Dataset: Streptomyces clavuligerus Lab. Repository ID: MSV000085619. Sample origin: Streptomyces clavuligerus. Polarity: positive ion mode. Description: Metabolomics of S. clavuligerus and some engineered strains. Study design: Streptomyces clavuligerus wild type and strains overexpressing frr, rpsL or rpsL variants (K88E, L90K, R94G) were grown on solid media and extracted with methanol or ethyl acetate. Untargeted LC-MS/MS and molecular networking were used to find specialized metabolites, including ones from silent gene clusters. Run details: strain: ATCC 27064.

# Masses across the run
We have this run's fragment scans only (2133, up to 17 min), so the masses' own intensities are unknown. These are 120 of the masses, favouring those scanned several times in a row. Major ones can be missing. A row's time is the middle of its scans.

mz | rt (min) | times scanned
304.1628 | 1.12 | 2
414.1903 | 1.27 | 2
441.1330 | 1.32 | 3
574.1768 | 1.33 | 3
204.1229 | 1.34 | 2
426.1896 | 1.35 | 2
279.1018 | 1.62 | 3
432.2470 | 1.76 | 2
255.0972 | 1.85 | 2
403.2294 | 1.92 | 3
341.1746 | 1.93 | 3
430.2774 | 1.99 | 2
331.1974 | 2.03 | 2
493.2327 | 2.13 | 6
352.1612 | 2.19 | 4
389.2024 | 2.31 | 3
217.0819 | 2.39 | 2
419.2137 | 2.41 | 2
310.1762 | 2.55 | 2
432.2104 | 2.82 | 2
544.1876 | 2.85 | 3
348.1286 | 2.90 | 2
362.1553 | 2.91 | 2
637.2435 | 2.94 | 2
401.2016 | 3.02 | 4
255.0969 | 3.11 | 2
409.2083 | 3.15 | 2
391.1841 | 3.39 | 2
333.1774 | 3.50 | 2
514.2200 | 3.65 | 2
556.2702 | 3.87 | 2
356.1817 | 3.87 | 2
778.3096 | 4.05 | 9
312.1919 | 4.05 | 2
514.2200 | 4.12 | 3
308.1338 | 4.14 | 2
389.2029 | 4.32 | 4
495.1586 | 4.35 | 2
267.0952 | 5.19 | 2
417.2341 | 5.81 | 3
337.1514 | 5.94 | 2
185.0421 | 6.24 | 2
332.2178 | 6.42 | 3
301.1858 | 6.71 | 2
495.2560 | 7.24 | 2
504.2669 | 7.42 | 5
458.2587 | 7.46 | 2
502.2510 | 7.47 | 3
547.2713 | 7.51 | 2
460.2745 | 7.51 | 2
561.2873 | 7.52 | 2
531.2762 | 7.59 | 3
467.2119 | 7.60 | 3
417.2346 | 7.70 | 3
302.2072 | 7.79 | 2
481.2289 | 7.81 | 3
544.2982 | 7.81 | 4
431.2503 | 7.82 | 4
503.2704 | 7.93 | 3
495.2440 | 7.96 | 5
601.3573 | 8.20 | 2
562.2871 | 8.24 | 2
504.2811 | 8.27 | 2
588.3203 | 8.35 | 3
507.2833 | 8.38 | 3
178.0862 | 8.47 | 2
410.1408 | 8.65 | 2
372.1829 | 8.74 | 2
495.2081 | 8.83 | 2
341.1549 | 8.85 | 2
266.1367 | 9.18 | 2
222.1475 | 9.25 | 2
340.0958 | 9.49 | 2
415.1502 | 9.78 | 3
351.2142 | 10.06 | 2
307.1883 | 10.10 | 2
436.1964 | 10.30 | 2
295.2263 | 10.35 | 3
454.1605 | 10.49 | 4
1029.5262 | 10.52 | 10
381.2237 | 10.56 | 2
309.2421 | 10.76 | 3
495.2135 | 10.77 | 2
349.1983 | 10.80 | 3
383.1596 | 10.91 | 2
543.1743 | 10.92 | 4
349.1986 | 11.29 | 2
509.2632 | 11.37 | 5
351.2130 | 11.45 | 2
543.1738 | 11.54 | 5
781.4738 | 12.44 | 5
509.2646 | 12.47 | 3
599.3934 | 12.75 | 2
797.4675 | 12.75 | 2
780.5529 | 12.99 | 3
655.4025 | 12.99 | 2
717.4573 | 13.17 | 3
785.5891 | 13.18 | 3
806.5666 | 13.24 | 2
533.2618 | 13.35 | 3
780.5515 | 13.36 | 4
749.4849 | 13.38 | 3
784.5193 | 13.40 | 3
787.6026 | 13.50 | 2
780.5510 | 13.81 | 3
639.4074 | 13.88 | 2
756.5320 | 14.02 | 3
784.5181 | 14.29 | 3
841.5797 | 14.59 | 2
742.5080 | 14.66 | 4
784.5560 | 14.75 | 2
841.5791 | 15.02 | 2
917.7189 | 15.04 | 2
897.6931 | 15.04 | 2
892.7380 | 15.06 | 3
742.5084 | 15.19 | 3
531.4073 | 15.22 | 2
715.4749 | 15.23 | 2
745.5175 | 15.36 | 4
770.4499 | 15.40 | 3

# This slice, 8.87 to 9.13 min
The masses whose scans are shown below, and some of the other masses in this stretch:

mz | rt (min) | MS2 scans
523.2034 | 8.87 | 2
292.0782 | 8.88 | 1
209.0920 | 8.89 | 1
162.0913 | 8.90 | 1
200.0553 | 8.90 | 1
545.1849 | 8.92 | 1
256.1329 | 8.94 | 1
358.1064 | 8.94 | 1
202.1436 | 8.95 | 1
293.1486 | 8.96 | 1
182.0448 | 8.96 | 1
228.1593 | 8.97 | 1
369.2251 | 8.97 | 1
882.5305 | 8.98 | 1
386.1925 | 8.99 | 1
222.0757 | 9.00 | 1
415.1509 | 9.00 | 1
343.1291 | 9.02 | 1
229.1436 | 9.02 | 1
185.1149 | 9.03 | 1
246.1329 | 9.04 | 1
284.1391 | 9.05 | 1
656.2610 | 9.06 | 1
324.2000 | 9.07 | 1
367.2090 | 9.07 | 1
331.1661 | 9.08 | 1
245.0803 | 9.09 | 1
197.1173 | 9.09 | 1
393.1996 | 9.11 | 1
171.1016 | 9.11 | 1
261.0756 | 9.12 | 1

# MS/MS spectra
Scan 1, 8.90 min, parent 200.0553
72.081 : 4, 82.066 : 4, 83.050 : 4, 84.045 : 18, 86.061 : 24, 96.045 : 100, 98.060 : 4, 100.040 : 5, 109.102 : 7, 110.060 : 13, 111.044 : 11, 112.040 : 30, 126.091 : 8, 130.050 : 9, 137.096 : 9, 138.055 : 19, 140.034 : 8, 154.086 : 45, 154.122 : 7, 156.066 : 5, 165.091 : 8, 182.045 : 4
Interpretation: [M+H]+ of C8H9NO5; a weak lead is Clavulanic acid, O=C(O)C1C(=CCO)OC2CC(=O)N21 or something close to it.
Peak formulas, by exact mass: 156.066 C7H10NO3+ (loss of CO2); 140.034 C6H6NO3+ (loss of C2H4O2); 138.055 C7H8NO2+ (loss of CH2O3); 130.050 C5H8NO3+ (loss of C3H2O2); 112.040 C5H6NO2+ (loss of C3H4O3); 111.044 C6H7O2+ (loss of C2H3NO3); 110.060 C6H8NO+ (loss of C2H2O4); 100.040 C4H6NO2+; 96.045 C5H6NO+; 86.061 C4H8NO+; 84.045 C4H6NO+
Candidates for C8H9NO5 [M+H]+, with the chance of each: 45% Clavulanic acid, O=C(O)C1C(=CCO)OC2CC(=O)N21; 25% 2-(prop-2-ynoylamino)pentanedioic acid, C#CC(=O)NC(CCC(=O)O)C(=O)O; 30% not listed

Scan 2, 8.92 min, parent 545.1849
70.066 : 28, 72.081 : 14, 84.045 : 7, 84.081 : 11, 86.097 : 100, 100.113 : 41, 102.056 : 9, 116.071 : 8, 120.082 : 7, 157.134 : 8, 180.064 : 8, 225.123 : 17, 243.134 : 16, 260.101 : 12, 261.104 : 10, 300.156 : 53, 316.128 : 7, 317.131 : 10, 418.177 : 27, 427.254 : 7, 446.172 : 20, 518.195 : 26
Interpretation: Likely formula C23H30N4O10 ([M+Na]+, ion C23H30N4NaO10+). Another ion of the same compound would help confirm this.
Peak formulas, by exact mass: 317.131 C8H21N4O9+; 316.128 C14H19N3NaO4+; 300.156 C13H22N3O5+; 261.104 C5H17N4O8+; 260.101 C11H15N3NaO3+; 243.134 C11H19N2O4+; 225.123 C11H17N2O3+; 180.064 C7H11NNaO3+; 157.134 C8H17N2O+; 120.082 C8H10N+; 116.071 C5H10NO2+; 102.056 C4H8NO2+; 100.113 C6H14N+; 86.097 C5H12N+; 84.081 C5H10N+; 84.045 C4H6NO+; 72.081 C4H10N+; 70.066 C4H8N+

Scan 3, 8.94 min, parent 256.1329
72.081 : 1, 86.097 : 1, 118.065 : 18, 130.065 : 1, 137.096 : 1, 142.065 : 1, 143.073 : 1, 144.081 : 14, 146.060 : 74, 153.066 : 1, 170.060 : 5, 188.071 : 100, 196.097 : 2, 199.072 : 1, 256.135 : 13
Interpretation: Ion formula C16H18NO2+; adduct and structure open.
Peak formulas, by exact mass: 256.135 C16H18NO2+ (precursor); 188.071 C11H10NO2+ (loss of C5H8); 170.060 C11H8NO+ (loss of C5H10O); 146.060 C9H8NO+; 144.081 C10H10N+; 118.065 C8H8N+

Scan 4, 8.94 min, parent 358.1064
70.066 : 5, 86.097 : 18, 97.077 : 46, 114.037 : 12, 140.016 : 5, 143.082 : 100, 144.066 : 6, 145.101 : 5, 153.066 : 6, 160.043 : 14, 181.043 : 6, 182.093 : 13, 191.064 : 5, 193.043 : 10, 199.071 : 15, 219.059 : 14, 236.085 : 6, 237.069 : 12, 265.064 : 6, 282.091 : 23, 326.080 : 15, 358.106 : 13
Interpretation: Losses from the precursor: CH4O to 326.080. Formula candidates: C14H20N3O6S+ 0.69. Top candidate: [M+H]+ of C14H19N3O6S. Under C14H20N3O6S+: fragments: 326.080 C13H16N3O5S+, 282.091 C12H16N3O3S+, 265.064 C12H13N2O3S+, 237.069 C11H13N2O2S+, 236.085 C11H14N3OS+, 219.059 C11H11N2OS+, 199.071 C8H11N2O4+, 193.043 C9H9N2OS+, 191.064 C10H11N2S+, 182.093 C8H12N3O2+, 181.043 C8H9N2OS+, 160.043 C6H10NO2S+, 153.066 C7H9N2O2+, 145.101 C11H13+, 144.066 C6H10NO3+, 143.082 C6H11N2O2+, 140.016 C6H6NOS+, 114.037 C5H8NS+, 97.077 C5H9N2+, 86.097 C5H12N+, 70.066 C4H8N+.

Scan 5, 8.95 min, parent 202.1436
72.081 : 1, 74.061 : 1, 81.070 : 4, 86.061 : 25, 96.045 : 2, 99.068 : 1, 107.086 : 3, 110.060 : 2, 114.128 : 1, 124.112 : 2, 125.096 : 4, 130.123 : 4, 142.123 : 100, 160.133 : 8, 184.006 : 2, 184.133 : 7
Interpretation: Likely formula C10H19NO3 ([M+H]+, ion C10H20NO3+).
Peak formulas, by exact mass: 184.133 C10H18NO2+ (loss of H2O); 160.133 C8H18NO2+ (loss of C2H2O); 142.123 C8H16NO+ (loss of C2H4O2); 130.123 C7H16NO+ (loss of C3H4O2); 125.096 C8H13O+ (loss of C2H7NO2); 86.061 C4H8NO+

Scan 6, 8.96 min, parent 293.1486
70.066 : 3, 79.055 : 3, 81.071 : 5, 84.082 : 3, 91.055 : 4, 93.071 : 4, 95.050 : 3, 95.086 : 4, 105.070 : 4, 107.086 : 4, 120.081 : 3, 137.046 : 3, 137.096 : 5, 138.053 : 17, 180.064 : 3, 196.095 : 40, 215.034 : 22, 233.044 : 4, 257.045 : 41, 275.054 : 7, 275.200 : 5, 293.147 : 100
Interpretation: Low-mass fragments fit 137.096 C9H13O+, 120.081 C8H10N+, 107.086 C8H11+, 105.070 C8H9+, 95.086 C7H11+, 95.050 C6H7O+, 91.055 C7H7+.

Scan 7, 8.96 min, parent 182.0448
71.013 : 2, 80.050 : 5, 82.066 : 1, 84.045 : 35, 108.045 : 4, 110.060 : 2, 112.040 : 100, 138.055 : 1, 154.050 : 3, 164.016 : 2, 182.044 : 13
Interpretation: Comes out with scan 1, and together they fit one molecule, C8H9NO5, as [M+H]+ there and [M+H-H2O]+ here. The ion is then C8H8NO4+.
Peak formulas, by exact mass: 182.044 C8H8NO4+ (precursor); 112.040 C5H6NO2+ (loss of C3H2O2); 84.045 C4H6NO+ (loss of C4H2O3); 80.050 C5H6N+

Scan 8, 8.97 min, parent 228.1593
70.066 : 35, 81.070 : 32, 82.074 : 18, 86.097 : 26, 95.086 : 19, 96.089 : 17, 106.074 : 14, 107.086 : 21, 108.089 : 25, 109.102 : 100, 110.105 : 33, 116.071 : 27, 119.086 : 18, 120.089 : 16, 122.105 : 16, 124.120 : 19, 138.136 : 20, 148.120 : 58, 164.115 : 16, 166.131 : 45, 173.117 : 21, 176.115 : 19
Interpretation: Ion formula C12H22NO3+; adduct and structure open. Some main peaks are unassigned, so the spectrum may be mixed.

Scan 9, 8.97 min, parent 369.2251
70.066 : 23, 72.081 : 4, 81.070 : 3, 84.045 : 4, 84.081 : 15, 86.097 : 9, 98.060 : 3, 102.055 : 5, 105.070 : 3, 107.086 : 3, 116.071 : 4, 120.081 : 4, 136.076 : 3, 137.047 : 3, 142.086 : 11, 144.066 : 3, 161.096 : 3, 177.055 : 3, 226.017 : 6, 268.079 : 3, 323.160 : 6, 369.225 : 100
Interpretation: Low-mass fragments fit 161.096 C11H13O+, 144.066 C6H10NO3+, 142.086 C7H12NO2+, 136.076 C8H10NO+, 120.081 C8H10N+, 116.071 C5H10NO2+, 107.086 C8H11+, 105.070 C8H9+, 102.055 C4H8NO2+, 98.060 C5H8NO+, 86.097 C5H12N+, 84.081 C5H10N+, 81.070 C6H9+. Commonly read as 120.081 (phenylalanine immonium), 86.097 (leucine or isoleucine immonium), 84.081 (lysine or pipecolate immonium), though other structures fit.

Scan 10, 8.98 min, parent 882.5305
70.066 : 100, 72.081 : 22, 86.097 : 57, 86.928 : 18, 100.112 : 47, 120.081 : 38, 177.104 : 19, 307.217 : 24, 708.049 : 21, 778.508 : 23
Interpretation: Low-mass fragments fit 120.081 C8H10N+, 100.112 C6H14N+, 86.097 C5H12N+, 72.081 C4H10N+. Commonly read as 120.081 (phenylalanine immonium), 86.097 (leucine or isoleucine immonium), though other structures fit.

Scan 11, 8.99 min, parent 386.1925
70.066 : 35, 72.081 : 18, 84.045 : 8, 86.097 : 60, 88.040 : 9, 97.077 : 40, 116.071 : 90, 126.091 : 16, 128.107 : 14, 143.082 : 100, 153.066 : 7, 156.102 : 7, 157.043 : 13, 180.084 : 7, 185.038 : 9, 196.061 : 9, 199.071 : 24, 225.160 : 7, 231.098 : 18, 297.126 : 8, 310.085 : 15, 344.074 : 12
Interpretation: Low-mass fragments fit 156.102 C8H14NO2+, 153.066 C7H9N2O2+, 143.082 C6H11N2O2+, 128.107 C7H14NO+, 126.091 C7H12NO+, 116.071 C5H10NO2+, 97.077 C5H9N2+, 88.040 C3H6NO2+, 86.097 C5H12N+, 84.045 C4H6NO+. Commonly read as 86.097 (leucine or isoleucine immonium), though other structures fit.

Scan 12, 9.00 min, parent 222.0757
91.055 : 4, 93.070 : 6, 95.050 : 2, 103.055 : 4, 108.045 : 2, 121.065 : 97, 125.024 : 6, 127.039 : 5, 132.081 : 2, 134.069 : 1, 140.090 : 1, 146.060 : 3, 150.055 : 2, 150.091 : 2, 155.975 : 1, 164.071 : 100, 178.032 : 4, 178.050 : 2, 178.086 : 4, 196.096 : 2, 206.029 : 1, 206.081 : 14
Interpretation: Tentative composition C11H12NO4+.
Peak formulas, by exact mass: 178.086 C10H12NO2+ (loss of CO2); 164.071 C9H10NO2+ (loss of C2H2O2); 127.039 C6H7O3+ (loss of C5H5NO); 125.024 C6H5O3+ (loss of C5H7NO); 121.065 C8H9O+; 93.070 C7H9+

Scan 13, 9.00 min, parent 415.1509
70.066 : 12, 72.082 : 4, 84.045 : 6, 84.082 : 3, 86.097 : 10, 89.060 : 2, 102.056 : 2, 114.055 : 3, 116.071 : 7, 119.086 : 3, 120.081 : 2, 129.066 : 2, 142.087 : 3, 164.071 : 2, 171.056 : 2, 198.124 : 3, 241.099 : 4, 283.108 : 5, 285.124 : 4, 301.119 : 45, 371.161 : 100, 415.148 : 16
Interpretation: Losses from the precursor: CO2 to 371.161. Low-mass fragments fit 116.071 C5H10NO2+, 86.097 C5H12N+, 84.045 C4H6NO+.

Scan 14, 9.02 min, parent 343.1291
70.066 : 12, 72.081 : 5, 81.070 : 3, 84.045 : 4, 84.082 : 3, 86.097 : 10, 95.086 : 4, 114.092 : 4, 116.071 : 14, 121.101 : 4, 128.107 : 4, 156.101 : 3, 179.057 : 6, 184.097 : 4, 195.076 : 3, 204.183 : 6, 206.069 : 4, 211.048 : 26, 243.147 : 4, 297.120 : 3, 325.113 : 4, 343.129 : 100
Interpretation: Low-mass fragments fit 128.107 C7H14NO+, 121.101 C9H13+, 116.071 C5H10NO2+, 114.092 C6H12NO+, 95.086 C7H11+, 86.097 C5H12N+, 84.045 C4H6NO+, 81.070 C6H9+, 72.081 C4H10N+. Commonly read as 86.097 (leucine or isoleucine immonium), though other structures fit.

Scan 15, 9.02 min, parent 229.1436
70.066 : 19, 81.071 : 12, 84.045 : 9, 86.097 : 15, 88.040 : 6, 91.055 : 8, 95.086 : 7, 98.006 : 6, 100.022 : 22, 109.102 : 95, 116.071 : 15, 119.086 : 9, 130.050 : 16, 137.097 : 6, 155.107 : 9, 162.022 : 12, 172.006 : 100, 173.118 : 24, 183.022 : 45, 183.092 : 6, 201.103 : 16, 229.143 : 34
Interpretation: Low-mass fragments fit 173.118 C9H17O3+, 155.107 C9H15O2+, 137.097 C9H13O+, 109.102 C8H13+, 95.086 C7H11+, 86.097 C5H12N+, 81.071 C6H9+. Commonly read as 86.097 (leucine or isoleucine immonium), though other structures fit.

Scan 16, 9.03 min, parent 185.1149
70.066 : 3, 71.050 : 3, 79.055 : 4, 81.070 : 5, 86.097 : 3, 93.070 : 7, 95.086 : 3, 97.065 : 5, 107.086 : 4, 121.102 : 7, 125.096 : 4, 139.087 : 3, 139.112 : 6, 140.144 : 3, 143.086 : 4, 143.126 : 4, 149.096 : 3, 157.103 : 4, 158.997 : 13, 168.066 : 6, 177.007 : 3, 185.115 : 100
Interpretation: Low-mass fragments fit 139.087 C7H11N2O+.

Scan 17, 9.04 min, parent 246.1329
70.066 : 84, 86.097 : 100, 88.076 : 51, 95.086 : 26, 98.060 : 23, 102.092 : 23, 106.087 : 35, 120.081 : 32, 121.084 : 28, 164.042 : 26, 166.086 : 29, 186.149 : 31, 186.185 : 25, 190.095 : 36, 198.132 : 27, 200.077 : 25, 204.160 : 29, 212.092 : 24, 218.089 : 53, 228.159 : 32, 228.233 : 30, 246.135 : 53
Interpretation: Low-mass fragments fit 120.081 C8H10N+, 106.087 C4H12NO2+, 102.092 C5H12NO+, 98.060 C5H8NO+, 95.086 C7H11+, 88.076 C4H10NO+, 86.097 C5H12N+. Commonly read as 120.081 (phenylalanine immonium), 86.097 (leucine or isoleucine immonium), though other structures fit.

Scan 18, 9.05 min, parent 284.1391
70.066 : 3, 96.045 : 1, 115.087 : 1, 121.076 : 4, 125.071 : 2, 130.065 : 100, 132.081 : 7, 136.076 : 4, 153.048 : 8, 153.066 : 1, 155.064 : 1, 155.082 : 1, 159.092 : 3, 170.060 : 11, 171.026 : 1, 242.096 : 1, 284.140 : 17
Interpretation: [M+H]+, C16H17N3O2, O=C1NC(Cc2c[nH]c3ccccc23)C(=O)N2CCCC12, cyclo(L-Trp-L-Pro) [level 2]. (Organic acids and derivatives / Carboxylic acids and derivatives).
Peak formulas, by exact mass: 284.140 C16H18N3O2+ (precursor); 170.060 C11H8NO+; 159.092 C10H11N2+ tryptophan immonium; 155.082 C7H11N2O2+ from *C1NC(=O)C2CCCN2C1=O; 153.066 C7H9N2O2+ from *C1NC(=O)C2CCCN2C1=O; 132.081 C9H10N+ from *Cc1c[nH]c2ccccc12; 130.065 C9H8N+ indolylmethyl (quinolinium); 125.071 C6H9N2O+; 115.087 C5H11N2O+; 70.066 C4H8N+ pyrrolinium (proline/pyrrolidine immonium)

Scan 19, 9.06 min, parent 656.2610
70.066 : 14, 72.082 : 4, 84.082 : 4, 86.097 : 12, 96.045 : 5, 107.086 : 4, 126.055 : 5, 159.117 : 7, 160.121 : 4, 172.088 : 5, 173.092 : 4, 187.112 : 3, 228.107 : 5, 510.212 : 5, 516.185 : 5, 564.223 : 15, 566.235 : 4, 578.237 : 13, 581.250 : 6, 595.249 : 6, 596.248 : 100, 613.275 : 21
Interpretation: Low-mass fragments fit 159.117 C12H15+, 126.055 C6H8NO2+, 86.097 C5H12N+.

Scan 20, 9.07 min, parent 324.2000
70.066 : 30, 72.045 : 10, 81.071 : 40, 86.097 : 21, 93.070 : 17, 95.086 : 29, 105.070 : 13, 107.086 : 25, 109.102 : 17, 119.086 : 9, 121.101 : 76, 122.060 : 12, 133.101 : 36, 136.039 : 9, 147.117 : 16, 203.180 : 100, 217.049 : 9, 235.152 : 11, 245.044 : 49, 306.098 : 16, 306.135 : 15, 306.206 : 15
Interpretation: Low-mass fragments fit 147.117 C11H15+, 136.039 C7H6NO2+, 133.101 C10H13+, 122.060 C7H8NO+, 121.101 C9H13+, 119.086 C9H11+, 109.102 C8H13+, 107.086 C8H11+, 105.070 C8H9+, 95.086 C7H11+, 93.070 C7H9+, 81.071 C6H9+, 72.045 C3H6NO+.

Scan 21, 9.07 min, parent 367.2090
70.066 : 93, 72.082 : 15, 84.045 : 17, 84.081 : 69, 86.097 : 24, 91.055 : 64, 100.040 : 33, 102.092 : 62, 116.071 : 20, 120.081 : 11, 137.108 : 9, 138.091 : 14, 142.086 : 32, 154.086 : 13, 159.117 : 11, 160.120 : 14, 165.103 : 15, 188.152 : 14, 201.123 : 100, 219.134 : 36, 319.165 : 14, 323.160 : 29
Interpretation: Low-mass fragments fit 165.103 C9H13N2O+, 159.117 C12H15+, 142.086 C7H12NO2+, 138.091 C8H12NO+, 137.108 C8H13N2+, 120.081 C8H10N+, 116.071 C5H10NO2+, 102.092 C5H12NO+, 100.040 C4H6NO2+, 91.055 C7H7+, 86.097 C5H12N+, 84.081 C5H10N+. Commonly read as 91.055 (benzyl or tropylium), 86.097 (leucine or isoleucine immonium), 84.081 (lysine or pipecolate immonium), though other structures fit.

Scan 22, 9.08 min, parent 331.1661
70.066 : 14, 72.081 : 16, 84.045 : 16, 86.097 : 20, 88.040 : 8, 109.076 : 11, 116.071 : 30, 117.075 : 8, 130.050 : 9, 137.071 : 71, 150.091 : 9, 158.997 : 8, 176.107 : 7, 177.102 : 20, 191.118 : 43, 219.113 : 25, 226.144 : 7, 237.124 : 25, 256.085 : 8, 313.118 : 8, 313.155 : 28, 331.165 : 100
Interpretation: Likely formula C18H22N2O4 ([M+H]+, ion C18H23N2O4+).
Peak formulas, by exact mass: 331.165 C18H23N2O4+ (precursor); 313.155 C18H21N2O3+ (loss of H2O); 256.085 C14H12N2O3+•; 237.124 C12H17N2O3+ (loss of C6H6O); 226.144 C12H20NO3+; 219.113 C12H15N2O2+; 191.118 C11H15N2O+; 177.102 C10H13N2O+; 176.107 C11H14NO+; 150.091 C9H12NO+; 137.071 C7H9N2O+; 130.050 C5H8NO3+; 116.071 C5H10NO2+; 109.076 C6H9N2+; 88.040 C3H6NO2+; 86.097 C5H12N+; 84.045 C4H6NO+; 72.081 C4H10N+; 70.066 C4H8N+

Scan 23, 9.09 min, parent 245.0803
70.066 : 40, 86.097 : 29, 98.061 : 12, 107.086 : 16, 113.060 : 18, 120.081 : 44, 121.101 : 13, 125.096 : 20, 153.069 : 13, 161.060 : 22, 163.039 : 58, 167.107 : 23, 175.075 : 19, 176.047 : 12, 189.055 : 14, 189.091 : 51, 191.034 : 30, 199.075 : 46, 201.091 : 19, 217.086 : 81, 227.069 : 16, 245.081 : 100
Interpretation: Losses from the precursor: H2O to 227.069, CO to 217.086, CO2 to 201.091, CH2O2 to 199.075. Low-mass fragments fit 125.096 C8H13O+, 121.101 C9H13+, 113.060 C6H9O2+, 107.086 C8H11+, 98.061 C5H8NO+, 86.097 C5H12N+. Commonly read as 86.097 (leucine or isoleucine immonium), though other structures fit.

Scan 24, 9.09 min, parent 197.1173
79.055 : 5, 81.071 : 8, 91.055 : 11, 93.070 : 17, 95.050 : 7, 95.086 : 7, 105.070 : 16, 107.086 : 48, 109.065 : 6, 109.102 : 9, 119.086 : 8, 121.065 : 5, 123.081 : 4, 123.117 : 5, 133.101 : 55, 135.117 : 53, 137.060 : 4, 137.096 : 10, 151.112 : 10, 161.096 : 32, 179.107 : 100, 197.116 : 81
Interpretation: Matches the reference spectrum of Loliolide. Formula C11H16O3, ion [M+H]+, structure CC1(C)CC(O)CC2(C)OC(=O)C=C12. Belongs to Organoheterocyclic compounds > Benzofurans.
Peak formulas, by exact mass: 197.116 C11H17O3+ (precursor); 179.107 C11H15O2+ (loss of H2O); 161.096 C11H13O+ (loss of 2 H2O); 151.112 C10H15O+ (loss of CH2O2); 137.096 C9H13O+ (loss of C2H4O2); 137.060 C8H9O2+ (loss of C3H8O); 135.117 C10H15+ (loss of CH2O3); 133.101 C10H13+ (loss of CH2O2 + H2O); 123.117 C9H15+ (loss of C2H2O3); 123.081 C8H11O+ (loss of C3H6O2); 121.065 C8H9O+ (loss of C3H8O2); 119.086 C9H11+ (loss of C2H6O3); 109.102 C8H13+ (loss of C3H4O3); 109.065 C7H9O+ (loss of C4H8O2); 107.086 C8H11+ (loss of C3H6O3); 105.070 C8H9+ (loss of C3H8O3); 95.086 C7H11+; 95.050 C6H7O+; 93.070 C7H9+; 91.055 C7H7+; 81.071 C6H9+; 79.055 C6H7+

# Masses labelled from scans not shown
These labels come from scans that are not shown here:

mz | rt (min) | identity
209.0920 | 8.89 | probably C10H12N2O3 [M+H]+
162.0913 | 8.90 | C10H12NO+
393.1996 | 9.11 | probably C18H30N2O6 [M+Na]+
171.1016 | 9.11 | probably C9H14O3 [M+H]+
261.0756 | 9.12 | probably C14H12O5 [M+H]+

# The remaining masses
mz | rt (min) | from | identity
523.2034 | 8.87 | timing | probably [M+H]+ of the molecule that gives 545.1849 (C23H30N4O10)
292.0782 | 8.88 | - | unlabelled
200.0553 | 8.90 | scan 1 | tentatively Clavulanic acid or an isomer, C8H9NO5 [M+H]+
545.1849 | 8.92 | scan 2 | probably C23H30N4O10 [M+Na]+
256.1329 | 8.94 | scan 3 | C16H18NO2+
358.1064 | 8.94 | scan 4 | unlabelled
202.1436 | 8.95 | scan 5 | probably C10H19NO3 [M+H]+
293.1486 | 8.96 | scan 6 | unlabelled
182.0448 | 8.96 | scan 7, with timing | probably [M+H-H2O]+ of the molecule that gives 200.0553 (tentatively Clavulanic acid or an isomer)
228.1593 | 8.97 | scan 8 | probably C12H22NO3+ (the spectrum may be mixed)
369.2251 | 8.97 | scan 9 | unlabelled
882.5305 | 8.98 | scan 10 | unlabelled
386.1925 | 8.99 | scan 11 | unlabelled
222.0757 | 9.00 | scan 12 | tentatively C11H12NO4+
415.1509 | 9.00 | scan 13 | unlabelled
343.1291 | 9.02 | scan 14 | unlabelled
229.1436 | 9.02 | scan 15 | unlabelled
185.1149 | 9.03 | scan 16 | unlabelled
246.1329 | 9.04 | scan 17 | unlabelled
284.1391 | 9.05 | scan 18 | putatively cyclo(L-Trp-L-Pro), C16H17N3O2 [M+H]+
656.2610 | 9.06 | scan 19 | unlabelled
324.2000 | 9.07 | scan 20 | unlabelled
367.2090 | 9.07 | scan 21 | unlabelled
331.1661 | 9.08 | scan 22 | probably C18H22N2O4 [M+H]+
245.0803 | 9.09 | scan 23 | unlabelled
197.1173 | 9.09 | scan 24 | putatively Loliolide, C11H16O3 [M+H]+

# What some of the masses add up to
- At 8.90 min, 2 masses probably come from one molecule, tentatively Clavulanic acid or an isomer (C8H9NO5): 200.0553 [M+H]+ and 182.0448 [M+H-H2O]+.
- At 8.92 min, 2 masses probably come from one molecule, C23H30N4O10: 545.1849 [M+Na]+ and 523.2034 [M+H]+.